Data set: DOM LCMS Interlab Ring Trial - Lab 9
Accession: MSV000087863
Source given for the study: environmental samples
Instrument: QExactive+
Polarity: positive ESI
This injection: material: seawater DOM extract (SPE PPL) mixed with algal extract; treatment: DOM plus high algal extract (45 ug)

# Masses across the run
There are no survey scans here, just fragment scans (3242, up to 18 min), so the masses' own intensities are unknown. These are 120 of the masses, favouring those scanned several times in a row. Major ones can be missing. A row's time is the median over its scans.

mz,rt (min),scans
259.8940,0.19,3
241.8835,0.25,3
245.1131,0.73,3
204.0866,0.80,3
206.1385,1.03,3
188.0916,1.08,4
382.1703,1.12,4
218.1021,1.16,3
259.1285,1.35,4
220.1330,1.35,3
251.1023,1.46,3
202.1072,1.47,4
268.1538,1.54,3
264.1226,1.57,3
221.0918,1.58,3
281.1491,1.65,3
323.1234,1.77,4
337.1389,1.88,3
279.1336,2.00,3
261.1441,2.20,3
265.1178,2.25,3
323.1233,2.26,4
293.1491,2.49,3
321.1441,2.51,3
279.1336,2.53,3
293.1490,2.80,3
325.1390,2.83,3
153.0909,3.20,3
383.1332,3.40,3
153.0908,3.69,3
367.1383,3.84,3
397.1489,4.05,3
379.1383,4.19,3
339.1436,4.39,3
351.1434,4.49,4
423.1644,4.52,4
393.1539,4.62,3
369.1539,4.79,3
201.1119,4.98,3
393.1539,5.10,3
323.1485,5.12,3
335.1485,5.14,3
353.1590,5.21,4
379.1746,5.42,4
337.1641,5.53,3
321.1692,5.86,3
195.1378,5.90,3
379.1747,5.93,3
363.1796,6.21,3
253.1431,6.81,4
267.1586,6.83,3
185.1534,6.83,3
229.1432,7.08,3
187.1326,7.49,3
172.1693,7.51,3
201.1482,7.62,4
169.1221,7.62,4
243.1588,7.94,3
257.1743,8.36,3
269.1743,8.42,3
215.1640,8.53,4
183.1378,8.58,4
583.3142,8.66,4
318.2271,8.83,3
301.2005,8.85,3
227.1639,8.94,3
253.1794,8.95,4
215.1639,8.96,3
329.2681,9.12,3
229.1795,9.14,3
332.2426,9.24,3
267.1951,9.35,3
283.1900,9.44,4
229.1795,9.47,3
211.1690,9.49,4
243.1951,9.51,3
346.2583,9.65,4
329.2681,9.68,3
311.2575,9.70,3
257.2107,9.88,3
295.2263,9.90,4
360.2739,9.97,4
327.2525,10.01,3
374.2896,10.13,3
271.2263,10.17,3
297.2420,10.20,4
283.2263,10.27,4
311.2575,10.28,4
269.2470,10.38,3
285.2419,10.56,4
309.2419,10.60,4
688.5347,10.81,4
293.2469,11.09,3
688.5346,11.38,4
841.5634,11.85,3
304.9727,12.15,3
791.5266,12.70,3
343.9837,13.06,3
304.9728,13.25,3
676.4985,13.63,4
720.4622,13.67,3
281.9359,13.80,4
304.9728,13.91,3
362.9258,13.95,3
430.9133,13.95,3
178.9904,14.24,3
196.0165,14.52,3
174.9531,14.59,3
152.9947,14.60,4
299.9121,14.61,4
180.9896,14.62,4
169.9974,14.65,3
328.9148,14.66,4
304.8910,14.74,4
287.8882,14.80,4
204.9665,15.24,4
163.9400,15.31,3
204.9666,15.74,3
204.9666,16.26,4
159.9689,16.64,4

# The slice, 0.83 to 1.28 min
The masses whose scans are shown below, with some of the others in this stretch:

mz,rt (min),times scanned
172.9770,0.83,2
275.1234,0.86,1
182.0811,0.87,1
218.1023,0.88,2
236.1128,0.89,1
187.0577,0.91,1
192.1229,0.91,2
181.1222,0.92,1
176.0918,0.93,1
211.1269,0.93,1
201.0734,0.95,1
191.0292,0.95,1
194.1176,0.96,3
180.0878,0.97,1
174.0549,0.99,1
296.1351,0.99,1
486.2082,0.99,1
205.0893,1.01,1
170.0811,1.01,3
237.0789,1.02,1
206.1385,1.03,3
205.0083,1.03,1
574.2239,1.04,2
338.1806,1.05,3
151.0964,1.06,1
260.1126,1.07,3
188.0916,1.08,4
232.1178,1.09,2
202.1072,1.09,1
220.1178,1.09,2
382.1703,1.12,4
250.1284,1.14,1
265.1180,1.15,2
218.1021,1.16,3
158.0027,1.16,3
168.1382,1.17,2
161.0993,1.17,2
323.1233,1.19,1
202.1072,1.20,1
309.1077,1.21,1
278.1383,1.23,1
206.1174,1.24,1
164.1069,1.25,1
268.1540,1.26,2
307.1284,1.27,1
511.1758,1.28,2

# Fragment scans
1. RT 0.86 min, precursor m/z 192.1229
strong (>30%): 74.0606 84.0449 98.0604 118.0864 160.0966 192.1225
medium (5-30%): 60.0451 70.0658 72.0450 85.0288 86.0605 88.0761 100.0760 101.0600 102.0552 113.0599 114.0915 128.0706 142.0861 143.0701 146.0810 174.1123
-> Ion C8H18NO4+, likely [M+H]+ of C8H17NO4; structure open.

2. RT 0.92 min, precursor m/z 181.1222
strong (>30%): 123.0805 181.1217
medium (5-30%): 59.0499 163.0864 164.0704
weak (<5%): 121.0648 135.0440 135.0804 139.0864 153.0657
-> Ion C11H17O2+, likely [M+H]+ of C11H16O2; structure open.

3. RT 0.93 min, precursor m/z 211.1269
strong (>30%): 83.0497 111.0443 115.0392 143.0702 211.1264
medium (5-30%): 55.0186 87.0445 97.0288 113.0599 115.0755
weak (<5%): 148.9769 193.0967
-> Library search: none. No formula scored well.

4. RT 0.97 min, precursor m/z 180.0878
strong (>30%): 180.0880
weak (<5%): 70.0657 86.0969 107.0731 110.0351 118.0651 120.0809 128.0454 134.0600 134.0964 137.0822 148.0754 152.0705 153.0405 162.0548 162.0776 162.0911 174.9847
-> Assigned product ions: 162.0776 C7H8N5+, 137.0822 C6H9N4+, 110.0351 C4H4N3O+, 70.0657 C4H8N+. Ion C7H10N5O+, likely [M+H]+ of C7H9N5O; structure open.

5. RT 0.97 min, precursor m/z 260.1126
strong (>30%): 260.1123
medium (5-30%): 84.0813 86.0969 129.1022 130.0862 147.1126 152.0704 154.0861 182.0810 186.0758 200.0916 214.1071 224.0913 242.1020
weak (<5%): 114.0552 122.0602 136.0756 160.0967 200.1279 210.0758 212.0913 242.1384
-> Fragments: 214.1071 C10H16NO4+, 182.0810 C9H12NO3+, 152.0704 C8H10NO2+, 86.0969 C5H12N+. Ion C11H18NO6+, likely [M+H]+ of C11H17NO6; structure open.

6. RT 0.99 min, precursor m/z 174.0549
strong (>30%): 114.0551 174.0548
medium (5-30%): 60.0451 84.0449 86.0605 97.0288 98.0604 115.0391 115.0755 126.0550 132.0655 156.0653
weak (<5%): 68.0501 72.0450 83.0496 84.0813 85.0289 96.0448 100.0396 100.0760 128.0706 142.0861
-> The ion is C10H8NO2+.

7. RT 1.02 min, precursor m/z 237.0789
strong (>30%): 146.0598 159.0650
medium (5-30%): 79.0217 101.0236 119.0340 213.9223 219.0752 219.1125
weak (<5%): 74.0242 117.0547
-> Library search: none. No formula scored well. Fragments with one fitting formula: 119.0340 C4H7O4+, 101.0236 C4H5O3+.

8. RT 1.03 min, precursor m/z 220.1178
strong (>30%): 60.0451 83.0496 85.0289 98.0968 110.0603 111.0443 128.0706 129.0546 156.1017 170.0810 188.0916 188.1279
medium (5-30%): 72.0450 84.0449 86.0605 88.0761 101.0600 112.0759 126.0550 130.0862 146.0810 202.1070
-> Ion C9H18NO5+, likely [M+H]+ of C9H17NO5; structure open. Class: Organooxygen compounds.

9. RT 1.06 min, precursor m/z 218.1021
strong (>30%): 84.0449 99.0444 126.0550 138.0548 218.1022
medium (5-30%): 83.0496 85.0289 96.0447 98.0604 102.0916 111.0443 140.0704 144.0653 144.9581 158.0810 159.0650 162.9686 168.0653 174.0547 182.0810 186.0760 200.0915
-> The ion is C9H16NO5+. Possibly formed in the source.

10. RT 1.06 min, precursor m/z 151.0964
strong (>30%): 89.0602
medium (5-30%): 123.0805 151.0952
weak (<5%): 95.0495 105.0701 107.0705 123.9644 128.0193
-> Assigned product ions: 107.0705 C4H11O3+, 89.0602 C4H9O2+. Likely Triethylene glycol, OCCOCCOCCO (C6H14O4, [M+H]+). Class: Organooxygen compounds.
Possible structures for C6H14O4 [M+H]+ (probability): Triethylene glycol, OCCOCCOCCO 79% | something else 21%

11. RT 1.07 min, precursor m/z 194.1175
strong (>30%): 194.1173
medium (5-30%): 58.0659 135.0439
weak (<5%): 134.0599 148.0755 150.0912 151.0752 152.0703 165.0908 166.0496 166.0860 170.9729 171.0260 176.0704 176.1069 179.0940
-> The ion is C11H16NO2+.

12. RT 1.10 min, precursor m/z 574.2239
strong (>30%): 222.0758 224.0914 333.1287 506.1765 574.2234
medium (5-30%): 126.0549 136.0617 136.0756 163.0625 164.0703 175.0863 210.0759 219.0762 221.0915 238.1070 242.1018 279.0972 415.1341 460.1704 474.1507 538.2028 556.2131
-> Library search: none. No formula scored well. Fragments with one fitting formula: 136.0756 C8H10NO+, 136.0617 C5H6N5+, 126.0549 C6H8NO2+.

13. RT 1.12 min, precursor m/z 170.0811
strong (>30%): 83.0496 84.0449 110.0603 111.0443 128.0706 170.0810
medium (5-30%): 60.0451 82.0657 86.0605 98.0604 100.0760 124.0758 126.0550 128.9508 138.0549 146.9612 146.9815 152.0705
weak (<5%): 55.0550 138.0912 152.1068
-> The ion is C8H12NO3+. Possibly formed in the source.

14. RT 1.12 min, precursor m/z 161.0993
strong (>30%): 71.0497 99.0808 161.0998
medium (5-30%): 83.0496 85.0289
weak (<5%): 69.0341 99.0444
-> The ion is C8H17OS+.
Possible structures for C8H17OS [M]+ (probability): CCCC(=O)CC[S+](C)C (in silico) 6% | CC(=O)CCCC[S+](C)C (in silico) 4% | CC(C)C(=O)CC[S+](C)C (in silico) 3% | something else 87%

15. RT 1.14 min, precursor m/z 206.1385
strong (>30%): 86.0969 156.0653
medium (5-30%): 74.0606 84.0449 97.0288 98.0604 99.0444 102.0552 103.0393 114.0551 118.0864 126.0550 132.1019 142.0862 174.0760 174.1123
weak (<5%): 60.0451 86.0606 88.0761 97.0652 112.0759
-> Assigned ions: 174.1123 C8H16NO3+, 86.0969 C5H12N+. Ion C9H20NO4+, likely [M+H]+ of C9H19NO4; structure open.
Possible structures for C9H19NO4 [M+H]+ (probability): CC(C)CC(NC(C)C(O)O)C(=O)O 18% | CCC(C)C(NC(C)C(O)O)C(=O)O 4% | something else 78%

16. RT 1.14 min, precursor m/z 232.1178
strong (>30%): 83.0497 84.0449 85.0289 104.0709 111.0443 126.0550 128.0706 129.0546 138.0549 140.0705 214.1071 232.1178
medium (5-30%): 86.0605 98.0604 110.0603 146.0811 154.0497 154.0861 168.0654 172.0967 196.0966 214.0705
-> Assigned ions: 138.0549 C7H8NO2+, 129.0546 C6H9O3+, 111.0443 C6H7O2+. The ion is C10H18NO5+.

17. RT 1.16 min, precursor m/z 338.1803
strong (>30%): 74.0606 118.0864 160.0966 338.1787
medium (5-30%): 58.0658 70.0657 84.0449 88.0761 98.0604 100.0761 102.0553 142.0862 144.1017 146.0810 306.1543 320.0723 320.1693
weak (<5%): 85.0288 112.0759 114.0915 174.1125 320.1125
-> Ion C14H28NO8+, likely [M+H]+ of C14H27NO8; structure open. Class: Organooxygen compounds.

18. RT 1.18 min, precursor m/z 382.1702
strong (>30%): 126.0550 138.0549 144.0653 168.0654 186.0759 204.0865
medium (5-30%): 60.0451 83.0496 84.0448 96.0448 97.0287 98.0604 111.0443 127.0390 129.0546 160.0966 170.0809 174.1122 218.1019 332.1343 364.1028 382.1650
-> Ion C15H28NO10+, likely [M+H]+ of C15H27NO10; structure open. Class: Organooxygen compounds.

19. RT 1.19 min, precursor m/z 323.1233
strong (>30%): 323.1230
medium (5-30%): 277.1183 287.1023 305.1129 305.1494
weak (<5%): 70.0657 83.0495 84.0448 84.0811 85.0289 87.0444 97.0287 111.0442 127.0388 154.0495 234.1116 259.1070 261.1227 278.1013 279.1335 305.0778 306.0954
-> Peaks explained: 287.1023 C15H15N2O4+, 277.1183 C14H17N2O4+, 85.0289 C4H5O2+, 70.0657 C4H8N+. The ion is C15H19N2O6+.

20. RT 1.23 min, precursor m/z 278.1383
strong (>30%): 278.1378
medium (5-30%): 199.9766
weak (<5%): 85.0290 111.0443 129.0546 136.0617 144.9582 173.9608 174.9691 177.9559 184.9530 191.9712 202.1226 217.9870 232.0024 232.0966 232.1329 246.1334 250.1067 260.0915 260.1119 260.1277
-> Tentative composition C15H20NO4+.

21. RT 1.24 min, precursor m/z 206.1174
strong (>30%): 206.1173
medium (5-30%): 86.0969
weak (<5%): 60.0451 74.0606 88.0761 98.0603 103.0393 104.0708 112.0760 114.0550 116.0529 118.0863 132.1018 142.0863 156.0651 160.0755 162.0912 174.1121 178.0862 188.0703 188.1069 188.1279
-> Tentative composition C12H16NO2+.

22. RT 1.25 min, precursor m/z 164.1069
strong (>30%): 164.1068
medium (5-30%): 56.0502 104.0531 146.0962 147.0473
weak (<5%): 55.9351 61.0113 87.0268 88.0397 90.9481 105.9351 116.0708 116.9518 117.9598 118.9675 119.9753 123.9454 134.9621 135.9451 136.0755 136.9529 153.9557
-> Peaks explained: 146.0962 C10H12N+, 136.0755 C8H10NO+, 56.0502 C3H6N+. Ion C10H14NO+, likely [M+H]+ of C10H13NO; structure open.

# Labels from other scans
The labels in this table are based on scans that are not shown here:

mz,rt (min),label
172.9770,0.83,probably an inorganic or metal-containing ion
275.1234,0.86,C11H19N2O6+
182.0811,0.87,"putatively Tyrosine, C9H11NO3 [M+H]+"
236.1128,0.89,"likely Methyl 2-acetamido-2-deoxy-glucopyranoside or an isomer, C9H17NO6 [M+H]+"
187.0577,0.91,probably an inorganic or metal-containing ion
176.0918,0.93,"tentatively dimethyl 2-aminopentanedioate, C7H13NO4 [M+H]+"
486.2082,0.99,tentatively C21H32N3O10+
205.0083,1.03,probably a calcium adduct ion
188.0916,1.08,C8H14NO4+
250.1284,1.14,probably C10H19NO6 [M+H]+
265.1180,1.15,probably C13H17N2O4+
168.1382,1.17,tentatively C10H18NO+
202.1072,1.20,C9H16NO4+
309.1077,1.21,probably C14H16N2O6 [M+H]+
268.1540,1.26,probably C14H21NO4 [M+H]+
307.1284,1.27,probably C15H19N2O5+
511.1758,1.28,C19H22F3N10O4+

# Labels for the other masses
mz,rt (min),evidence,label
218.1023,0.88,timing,probably [M+H-H2O]+ of the molecule that gives 236.1128 (likely Methyl 2-acetamido-2-deoxy-glucopyranoside or an isomer)
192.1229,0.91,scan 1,probably C8H17NO4 [M+H]+
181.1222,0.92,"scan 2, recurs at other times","probably C11H16O2 [M+H]+ (perhaps background, or a peak's tail)"
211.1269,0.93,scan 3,no label
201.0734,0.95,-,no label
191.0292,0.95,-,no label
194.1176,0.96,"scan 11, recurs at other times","C11H16NO2+ (perhaps background, or a peak's tail)"
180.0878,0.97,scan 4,probably C7H9N5O [M+H]+
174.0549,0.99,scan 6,probably C10H8NO2+
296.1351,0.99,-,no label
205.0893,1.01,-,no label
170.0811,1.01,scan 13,C8H12NO3+
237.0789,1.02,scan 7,no label
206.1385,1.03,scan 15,probably C9H19NO4 [M+H]+
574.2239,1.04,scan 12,no label
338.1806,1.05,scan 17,probably C14H27NO8 [M+H]+
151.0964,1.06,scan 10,"likely Triethylene glycol, C6H14O4 [M+H]+, usually a lab contaminant"
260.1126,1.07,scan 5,probably C11H17NO6 [M+H]+
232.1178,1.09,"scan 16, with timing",probably [M+H-H2O]+ of the molecule that gives 250.1284 (C10H19NO6)
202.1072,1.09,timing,probably [M+H-H2O]+ of the molecule that gives 220.1178 (C9H17NO5)
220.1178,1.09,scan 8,probably C9H17NO5 [M+H]+
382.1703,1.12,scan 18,probably C15H27NO10 [M+H]+
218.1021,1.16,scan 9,C9H16NO5+
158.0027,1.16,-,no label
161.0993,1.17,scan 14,C8H17OS+
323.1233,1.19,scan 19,probably C15H19N2O6+
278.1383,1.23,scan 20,tentatively C15H20NO4+
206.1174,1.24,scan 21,tentatively C12H16NO2+
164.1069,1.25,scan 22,probably C10H13NO [M+H]+

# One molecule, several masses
- At 0.89 min, 2 masses probably come from one molecule, likely Methyl 2-acetamido-2-deoxy-glucopyranoside or an isomer (C9H17NO6): 236.1128 [M+H]+ and 218.1023 [M+H-H2O]+.
- At 1.09 min, 2 masses probably come from one molecule, C9H17NO5: 220.1178 [M+H]+ and 202.1072 [M+H-H2O]+.
- At 1.14 min, 2 masses probably come from one molecule, C10H19NO6: 250.1284 [M+H]+ and 232.1178 [M+H-H2O]+.